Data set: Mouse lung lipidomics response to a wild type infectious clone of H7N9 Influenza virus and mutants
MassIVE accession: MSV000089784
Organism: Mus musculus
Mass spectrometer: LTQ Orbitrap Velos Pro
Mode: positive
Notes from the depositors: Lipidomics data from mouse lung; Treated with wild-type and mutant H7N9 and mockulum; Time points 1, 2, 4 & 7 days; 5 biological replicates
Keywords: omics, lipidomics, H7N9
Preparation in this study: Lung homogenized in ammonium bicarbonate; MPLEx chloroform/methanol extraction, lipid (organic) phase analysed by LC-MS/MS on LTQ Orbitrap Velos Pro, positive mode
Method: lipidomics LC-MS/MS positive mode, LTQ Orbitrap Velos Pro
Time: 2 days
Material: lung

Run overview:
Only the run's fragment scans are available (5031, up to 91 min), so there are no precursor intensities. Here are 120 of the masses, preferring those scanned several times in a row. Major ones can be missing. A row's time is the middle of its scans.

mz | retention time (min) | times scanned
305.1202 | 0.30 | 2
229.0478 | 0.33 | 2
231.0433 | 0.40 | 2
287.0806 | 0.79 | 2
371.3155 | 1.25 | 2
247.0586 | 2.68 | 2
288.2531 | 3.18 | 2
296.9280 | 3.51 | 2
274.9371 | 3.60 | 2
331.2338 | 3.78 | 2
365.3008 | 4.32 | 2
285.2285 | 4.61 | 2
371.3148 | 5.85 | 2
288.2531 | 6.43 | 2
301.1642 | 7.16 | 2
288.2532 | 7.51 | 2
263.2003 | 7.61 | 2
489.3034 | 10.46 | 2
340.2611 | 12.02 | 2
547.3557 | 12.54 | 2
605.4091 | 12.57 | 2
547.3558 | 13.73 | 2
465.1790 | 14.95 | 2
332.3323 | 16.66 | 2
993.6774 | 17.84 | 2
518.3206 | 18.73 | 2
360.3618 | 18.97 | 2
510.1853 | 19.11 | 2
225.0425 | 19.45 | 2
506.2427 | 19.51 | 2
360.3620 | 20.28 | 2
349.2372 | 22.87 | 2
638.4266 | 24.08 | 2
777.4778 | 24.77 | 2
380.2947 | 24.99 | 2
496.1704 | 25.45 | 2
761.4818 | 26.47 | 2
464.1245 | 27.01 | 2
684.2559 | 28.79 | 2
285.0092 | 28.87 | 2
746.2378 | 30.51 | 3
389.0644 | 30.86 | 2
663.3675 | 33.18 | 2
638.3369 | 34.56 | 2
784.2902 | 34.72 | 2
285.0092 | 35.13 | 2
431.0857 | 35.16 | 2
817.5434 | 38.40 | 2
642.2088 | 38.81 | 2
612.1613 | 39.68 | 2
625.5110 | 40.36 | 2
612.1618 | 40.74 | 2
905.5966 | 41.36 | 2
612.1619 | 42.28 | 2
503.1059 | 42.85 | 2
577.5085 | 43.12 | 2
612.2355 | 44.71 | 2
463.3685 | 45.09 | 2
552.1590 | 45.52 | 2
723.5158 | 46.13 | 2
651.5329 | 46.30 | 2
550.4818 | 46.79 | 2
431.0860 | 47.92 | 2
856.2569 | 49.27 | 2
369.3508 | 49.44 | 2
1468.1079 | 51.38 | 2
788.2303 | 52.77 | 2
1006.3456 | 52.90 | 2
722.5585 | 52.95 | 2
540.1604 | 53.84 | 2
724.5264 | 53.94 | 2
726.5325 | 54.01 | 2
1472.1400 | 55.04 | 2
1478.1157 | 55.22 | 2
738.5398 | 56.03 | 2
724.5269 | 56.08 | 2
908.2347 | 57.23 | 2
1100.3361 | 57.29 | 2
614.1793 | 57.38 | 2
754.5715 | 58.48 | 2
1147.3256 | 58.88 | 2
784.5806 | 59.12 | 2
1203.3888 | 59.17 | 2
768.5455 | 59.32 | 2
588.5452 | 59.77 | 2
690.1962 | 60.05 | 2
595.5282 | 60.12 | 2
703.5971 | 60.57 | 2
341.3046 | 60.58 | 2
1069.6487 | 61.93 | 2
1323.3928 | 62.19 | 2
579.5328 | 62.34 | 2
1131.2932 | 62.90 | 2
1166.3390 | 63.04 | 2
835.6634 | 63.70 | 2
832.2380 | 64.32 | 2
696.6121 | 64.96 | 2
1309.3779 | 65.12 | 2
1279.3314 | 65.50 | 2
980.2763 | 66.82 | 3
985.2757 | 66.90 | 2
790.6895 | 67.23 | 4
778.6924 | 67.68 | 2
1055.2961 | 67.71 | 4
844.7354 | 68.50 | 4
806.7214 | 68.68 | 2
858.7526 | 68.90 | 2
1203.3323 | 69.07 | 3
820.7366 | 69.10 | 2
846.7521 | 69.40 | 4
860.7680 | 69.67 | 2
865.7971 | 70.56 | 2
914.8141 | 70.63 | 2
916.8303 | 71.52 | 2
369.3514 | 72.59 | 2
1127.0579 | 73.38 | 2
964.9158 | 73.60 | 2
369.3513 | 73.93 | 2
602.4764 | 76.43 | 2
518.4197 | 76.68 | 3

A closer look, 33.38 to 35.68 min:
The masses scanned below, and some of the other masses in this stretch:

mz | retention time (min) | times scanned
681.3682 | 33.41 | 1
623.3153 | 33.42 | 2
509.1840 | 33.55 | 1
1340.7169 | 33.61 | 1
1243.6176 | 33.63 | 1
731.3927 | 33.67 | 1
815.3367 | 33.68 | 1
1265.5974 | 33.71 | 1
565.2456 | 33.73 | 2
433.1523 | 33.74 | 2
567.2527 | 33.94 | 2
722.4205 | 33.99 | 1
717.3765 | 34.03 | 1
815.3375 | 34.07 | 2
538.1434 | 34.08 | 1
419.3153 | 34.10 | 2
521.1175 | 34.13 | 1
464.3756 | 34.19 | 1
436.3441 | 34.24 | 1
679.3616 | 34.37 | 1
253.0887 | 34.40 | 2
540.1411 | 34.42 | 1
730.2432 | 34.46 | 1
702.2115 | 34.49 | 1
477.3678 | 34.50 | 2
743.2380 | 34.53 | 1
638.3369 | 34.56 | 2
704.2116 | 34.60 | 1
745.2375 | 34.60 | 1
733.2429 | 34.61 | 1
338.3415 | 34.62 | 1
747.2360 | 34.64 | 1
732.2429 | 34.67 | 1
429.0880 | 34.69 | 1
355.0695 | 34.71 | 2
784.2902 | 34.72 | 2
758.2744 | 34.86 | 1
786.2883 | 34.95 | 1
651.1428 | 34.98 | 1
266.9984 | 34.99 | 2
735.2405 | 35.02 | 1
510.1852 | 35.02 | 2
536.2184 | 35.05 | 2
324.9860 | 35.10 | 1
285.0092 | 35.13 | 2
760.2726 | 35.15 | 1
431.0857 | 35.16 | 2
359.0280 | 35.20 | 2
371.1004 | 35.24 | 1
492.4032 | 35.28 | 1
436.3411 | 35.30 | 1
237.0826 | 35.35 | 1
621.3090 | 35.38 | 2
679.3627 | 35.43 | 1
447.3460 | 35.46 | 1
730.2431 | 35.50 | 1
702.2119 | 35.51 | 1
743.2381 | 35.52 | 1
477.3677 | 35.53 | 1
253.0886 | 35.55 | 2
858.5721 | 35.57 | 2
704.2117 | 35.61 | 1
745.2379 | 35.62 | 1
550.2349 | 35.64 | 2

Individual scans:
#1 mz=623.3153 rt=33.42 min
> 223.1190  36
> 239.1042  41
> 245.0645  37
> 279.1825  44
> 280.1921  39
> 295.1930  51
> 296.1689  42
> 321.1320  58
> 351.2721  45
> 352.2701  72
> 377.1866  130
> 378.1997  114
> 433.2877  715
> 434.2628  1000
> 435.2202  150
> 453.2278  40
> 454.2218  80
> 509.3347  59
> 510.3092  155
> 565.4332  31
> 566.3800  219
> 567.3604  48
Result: Tentative composition C33H51O7P2+. The selected precursor is its M+2 isotope peak.

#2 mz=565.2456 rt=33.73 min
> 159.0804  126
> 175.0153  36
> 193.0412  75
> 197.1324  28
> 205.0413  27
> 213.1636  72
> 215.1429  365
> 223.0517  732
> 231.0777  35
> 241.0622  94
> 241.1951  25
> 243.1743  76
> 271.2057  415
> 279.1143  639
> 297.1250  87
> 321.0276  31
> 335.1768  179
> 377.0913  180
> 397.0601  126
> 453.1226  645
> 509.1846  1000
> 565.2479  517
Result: Tentative composition C29H43O7P2+. Confidence 0.58.
Peak formulas, by exact mass:
  159.0804 C11H11O+
  213.1636 C16H21+
  215.1429 C15H19O+
  223.0517 C11H12O3P+
  241.0622 C11H14O4P+
  243.1743 C17H23O+
  271.2057 C19H27O+
  279.1143 C15H20O3P+
  297.1250 C15H22O4P+
  335.1768 C19H28O3P+
  377.0913 C15H23O7P2+ (loss of C14H20)
  397.0601 C17H19O7P2+ (loss of C12H24)
  453.1226 C21H27O7P2+ (loss of C8H16)
  509.1846 C25H35O7P2+ (loss of C4H8)
  565.2479 C29H43O7P2+ (precursor)

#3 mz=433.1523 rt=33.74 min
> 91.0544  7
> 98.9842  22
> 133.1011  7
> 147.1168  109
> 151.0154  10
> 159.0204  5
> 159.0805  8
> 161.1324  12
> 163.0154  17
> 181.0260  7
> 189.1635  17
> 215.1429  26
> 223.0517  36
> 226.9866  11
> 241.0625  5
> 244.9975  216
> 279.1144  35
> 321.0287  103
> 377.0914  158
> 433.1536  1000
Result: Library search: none. Formula candidates: C19H31O7P2+ 0.34; C24H27NaO4P+ 0.08. Losses from the precursor: C4H8 to 377.0914. By mass alone: 161.1324 C12H17+, 147.1168 C11H15+.

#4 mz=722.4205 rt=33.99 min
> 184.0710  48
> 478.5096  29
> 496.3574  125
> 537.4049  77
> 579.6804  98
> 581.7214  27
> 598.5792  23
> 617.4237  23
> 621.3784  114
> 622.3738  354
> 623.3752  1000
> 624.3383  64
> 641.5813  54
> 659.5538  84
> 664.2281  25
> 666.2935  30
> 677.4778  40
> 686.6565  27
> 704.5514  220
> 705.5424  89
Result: Tentative composition C38H56N7O7+.

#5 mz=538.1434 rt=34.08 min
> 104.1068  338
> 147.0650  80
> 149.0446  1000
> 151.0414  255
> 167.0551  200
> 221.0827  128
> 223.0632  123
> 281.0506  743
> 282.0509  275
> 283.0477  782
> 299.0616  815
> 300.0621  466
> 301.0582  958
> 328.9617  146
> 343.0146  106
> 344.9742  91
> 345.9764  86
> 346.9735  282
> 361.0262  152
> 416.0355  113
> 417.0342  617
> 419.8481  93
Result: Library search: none. Formula: undetermined. By mass alone: 104.1068 C5H14NO+. Possible markers: 104.1068 (choline).

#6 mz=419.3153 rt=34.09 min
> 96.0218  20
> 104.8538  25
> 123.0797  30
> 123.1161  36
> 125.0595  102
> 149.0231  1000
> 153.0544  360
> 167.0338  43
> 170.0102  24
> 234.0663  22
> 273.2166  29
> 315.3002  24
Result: Ion C26H43O4+, likely [M+H]+ of C26H42O4; structure open. Confidence 0.86.
Peak formulas, by exact mass:
  125.0595 C7H9O2+
  149.0231 C8H5O3+
  153.0544 C8H9O3+
  167.0338 C8H7O4+
Candidates for C26H42O4 [M+H]+, with the chance of each:
  (4-formyl-2-methoxyphenyl) octadecanoate, CCCCCCCCCCCCCCCCCC(=O)Oc1ccc(C=O)cc1OC: 0.25
  Diisononyl phthalate, CC(C)CCCCCCOC(=O)c1ccccc1C(=O)OCCCCCCC(C)C: 0.07
  something else: 0.68

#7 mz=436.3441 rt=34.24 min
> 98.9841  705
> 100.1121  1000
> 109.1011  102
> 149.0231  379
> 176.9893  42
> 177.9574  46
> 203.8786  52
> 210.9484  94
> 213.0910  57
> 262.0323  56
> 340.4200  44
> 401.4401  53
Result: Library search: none. Formula: undetermined. By mass alone: 109.1011 C8H13+, 100.1121 C6H14N+.

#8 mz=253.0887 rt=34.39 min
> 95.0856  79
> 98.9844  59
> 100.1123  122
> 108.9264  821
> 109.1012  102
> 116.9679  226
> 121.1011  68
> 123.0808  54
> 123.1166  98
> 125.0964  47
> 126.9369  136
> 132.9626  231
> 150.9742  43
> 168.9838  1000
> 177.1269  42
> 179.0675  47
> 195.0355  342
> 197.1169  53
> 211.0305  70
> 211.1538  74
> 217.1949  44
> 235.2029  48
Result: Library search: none. Formula: undetermined. By mass alone: 123.1166 C9H15+, 123.0808 C8H11O+, 121.1011 C9H13+, 109.1012 C8H13+, 95.0856 C7H11+.

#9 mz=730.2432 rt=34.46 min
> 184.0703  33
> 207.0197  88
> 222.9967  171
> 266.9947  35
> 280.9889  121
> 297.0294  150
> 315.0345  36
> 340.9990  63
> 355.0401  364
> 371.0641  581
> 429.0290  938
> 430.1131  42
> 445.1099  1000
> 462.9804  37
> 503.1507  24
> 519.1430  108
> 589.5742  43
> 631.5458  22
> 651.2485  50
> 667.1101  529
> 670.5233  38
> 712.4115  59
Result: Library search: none. Formula candidates: C34H40N3O15+ 0.08.

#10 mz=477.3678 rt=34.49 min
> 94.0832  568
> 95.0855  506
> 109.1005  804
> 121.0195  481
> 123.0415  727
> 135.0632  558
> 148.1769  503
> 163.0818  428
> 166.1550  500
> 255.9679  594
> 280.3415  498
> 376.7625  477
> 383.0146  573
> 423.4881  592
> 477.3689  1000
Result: Tentative composition C28H49N2O4+. A better scan would help confirm this.

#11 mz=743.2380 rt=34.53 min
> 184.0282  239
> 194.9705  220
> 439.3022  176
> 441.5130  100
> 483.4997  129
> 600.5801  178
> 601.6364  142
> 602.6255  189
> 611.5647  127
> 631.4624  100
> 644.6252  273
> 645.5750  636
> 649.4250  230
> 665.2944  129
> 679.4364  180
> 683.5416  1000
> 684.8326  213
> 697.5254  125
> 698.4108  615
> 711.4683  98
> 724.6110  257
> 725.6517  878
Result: Tentative composition C33H43O19+. Some main peaks are unassigned, so the spectrum may be mixed.

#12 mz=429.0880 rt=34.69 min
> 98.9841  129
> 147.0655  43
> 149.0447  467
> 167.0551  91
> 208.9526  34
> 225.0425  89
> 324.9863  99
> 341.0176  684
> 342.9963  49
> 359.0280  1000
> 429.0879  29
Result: Reads as siloxane background ion. Confidence 0.95.

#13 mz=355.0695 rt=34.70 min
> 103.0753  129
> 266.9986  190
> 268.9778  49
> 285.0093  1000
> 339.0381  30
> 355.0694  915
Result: Reads as siloxane background ion. Confidence 0.95.

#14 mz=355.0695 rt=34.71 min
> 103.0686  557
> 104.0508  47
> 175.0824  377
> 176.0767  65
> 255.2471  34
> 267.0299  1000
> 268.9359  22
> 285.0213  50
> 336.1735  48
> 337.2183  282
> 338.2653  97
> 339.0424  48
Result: Reads as siloxane background ion. A better scan would help confirm this. Confidence 0.93.

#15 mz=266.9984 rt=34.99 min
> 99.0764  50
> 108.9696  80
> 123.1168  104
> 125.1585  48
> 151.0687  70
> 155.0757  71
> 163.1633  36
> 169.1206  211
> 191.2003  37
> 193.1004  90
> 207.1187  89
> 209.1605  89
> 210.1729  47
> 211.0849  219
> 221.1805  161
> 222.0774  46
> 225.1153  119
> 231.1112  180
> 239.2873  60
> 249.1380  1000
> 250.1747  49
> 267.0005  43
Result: Reads as inorganic or metal-containing ion. A better scan would help confirm this. Confidence 0.70.

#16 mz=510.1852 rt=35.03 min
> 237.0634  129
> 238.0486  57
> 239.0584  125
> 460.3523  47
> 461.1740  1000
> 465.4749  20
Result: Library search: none. Formula candidates: C17H36NO14S+ 0.18.

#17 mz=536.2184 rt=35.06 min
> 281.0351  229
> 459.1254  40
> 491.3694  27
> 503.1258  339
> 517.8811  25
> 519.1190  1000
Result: Reads as siloxane background ion. A better scan would help confirm this. Confidence 0.93.

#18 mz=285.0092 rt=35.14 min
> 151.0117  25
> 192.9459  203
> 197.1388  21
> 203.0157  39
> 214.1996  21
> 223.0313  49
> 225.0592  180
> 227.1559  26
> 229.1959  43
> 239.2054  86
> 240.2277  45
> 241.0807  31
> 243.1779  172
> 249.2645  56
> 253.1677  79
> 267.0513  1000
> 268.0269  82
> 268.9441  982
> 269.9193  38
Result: Reads as inorganic or metal-containing ion. A better scan would help confirm this. Confidence 0.78.

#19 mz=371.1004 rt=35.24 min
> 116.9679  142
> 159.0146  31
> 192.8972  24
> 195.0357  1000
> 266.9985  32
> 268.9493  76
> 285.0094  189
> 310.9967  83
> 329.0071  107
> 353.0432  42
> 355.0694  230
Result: Reads as siloxane background ion. A better scan would help confirm this. Confidence 0.93.

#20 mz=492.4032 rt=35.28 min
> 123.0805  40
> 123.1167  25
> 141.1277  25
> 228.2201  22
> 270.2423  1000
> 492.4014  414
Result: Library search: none. Formula candidates: C30H54NO4+ 0.76. The first would be C30H53NO4 as [M+H]+. If C30H54NO4+: fragments: 270.2423 C16H32NO2+, 123.0805 C8H11O+.

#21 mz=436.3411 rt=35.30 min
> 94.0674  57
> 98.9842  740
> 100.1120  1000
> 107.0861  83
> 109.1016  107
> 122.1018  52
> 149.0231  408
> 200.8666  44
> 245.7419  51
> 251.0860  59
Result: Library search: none. Formula: undetermined. By mass alone: 109.1016 C8H13+, 107.0861 C8H11+, 100.1120 C6H14N+.

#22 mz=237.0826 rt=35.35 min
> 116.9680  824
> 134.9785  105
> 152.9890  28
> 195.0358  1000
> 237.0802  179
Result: Reads as inorganic or metal-containing ion. Confidence 0.93.

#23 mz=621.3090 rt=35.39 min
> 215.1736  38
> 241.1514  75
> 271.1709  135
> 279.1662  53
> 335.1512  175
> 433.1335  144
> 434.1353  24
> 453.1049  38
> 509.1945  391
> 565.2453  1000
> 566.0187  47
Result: Ion C33H51O7P2+, likely [M+H]+ of C33H50O7P2; structure open. Confidence 0.89. Likely class: Benzene and substituted derivatives. A better scan would help confirm this.
Peak formulas, by exact mass:
  433.1335 C22H27O5P2+ (loss of C11H24O2)
  565.2453 C29H43O7P2+ (loss of C4H8)
Candidates for C33H50O7P2 [M+H]+, with the chance of each:
  CC(C)(C)c1ccc(OP2OCC3(CO2)COP(=O)(Oc2ccc(C(C)(C)C)cc2C(C)(C)C)OC3)c(C(C)(C)C)c1: 0.29
  CC(C)(C)c1ccc(OP2(=O)OCC3(CO2)COP(=O)(c2ccc(C(C)(C)C)cc2C(C)(C)C)OC3)c(C(C)(C)C)c1 (in silico): 0.03
  something else: 0.68

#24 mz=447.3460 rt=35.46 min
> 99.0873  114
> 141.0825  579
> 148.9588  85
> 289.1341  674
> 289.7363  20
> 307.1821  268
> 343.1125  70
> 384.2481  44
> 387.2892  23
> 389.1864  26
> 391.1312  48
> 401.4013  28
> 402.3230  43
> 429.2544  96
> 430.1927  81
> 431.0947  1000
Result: Tentative composition C28H47O4+. Another ion of the same compound would help confirm this. Some main peaks are unassigned, so the spectrum may be mixed.

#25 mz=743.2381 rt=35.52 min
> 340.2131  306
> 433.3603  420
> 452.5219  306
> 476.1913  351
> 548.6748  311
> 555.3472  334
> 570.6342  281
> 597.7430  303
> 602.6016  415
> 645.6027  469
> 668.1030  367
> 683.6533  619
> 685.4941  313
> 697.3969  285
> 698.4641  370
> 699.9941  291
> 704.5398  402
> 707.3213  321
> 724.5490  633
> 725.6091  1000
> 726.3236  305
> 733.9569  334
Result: Tentative composition C33H43O19+. Some main peaks are unassigned, so the spectrum may be mixed.

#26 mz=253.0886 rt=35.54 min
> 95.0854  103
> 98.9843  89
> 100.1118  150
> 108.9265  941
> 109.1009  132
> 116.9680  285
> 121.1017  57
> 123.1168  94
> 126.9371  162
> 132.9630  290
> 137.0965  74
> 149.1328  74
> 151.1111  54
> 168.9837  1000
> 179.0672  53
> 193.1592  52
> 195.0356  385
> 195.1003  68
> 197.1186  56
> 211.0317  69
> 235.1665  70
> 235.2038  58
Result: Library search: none. Formula: undetermined. By mass alone: 149.1328 C11H17+, 137.0965 C9H13O+, 123.1168 C9H15+, 121.1017 C9H13+, 109.1009 C8H13+, 95.0854 C7H11+.

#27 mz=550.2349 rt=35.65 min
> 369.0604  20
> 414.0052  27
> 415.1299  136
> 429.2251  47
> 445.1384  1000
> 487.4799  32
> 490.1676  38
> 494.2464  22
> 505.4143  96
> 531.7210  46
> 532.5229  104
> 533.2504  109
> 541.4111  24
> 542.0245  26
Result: Reads as siloxane background ion. A better scan would help confirm this. Confidence 0.93.

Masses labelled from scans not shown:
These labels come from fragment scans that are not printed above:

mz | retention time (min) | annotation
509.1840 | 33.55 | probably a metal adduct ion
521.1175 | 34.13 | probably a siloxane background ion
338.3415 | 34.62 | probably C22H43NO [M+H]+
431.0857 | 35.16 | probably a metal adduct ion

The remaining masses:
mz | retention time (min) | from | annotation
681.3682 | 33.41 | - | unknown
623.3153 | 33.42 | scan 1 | perhaps an isotope peak of C33H51O7P2+
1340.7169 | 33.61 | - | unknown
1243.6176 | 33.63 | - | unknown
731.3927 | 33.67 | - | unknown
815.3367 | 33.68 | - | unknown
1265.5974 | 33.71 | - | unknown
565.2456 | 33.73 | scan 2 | tentatively C29H43O7P2+
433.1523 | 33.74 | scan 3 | unknown
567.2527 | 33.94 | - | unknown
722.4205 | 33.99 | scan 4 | tentatively C38H56N7O7+
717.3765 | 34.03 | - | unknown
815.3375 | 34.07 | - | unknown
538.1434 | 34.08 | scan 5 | unknown
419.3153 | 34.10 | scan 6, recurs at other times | probably C26H42O4 [M+H]+ (perhaps background, or a peak's tail)
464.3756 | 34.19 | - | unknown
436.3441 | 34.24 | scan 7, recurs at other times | unknown (perhaps background, or a peak's tail)
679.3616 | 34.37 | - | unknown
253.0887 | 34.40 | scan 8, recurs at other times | unknown (perhaps background, or a peak's tail)
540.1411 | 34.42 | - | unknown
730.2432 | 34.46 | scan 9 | unknown
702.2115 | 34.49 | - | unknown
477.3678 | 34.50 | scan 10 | tentatively C28H49N2O4+
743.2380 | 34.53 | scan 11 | tentatively C33H43O19+ (the spectrum may be mixed)
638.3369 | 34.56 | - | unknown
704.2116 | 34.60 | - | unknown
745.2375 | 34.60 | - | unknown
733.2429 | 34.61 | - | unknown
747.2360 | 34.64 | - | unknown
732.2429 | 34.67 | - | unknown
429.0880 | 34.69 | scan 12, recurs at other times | probably a siloxane background ion (perhaps background, or a peak's tail)
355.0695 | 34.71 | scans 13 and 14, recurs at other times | probably a siloxane background ion (perhaps background, or a peak's tail)
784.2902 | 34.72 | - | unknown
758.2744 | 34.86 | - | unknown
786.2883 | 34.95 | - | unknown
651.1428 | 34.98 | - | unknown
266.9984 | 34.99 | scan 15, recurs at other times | probably an inorganic or metal-containing ion (perhaps background, or a peak's tail)
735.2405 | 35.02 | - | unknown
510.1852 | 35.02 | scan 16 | unknown
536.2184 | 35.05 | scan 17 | probably a siloxane background ion
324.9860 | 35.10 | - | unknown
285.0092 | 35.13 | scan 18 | probably an inorganic or metal-containing ion
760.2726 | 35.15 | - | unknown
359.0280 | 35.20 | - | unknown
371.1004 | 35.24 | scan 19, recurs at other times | probably a siloxane background ion (perhaps background, or a peak's tail)
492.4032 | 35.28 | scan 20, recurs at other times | unknown (perhaps background, or a peak's tail)
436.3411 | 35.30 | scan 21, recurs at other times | unknown (perhaps background, or a peak's tail)
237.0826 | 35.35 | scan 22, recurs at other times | probably an inorganic or metal-containing ion (perhaps background, or a peak's tail)
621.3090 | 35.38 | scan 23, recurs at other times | probably C33H50O7P2 [M+H]+ (perhaps background, or a peak's tail)
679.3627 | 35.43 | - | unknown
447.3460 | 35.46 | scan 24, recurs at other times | tentatively C28H47O4+ (the spectrum may be mixed) (perhaps background, or a peak's tail)
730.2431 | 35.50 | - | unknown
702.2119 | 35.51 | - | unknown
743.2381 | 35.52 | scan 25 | tentatively C33H43O19+ (the spectrum may be mixed)
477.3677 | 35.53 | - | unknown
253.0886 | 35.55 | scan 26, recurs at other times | unknown (perhaps background, or a peak's tail)
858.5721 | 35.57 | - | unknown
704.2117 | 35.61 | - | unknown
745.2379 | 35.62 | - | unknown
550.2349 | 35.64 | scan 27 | probably a siloxane background ion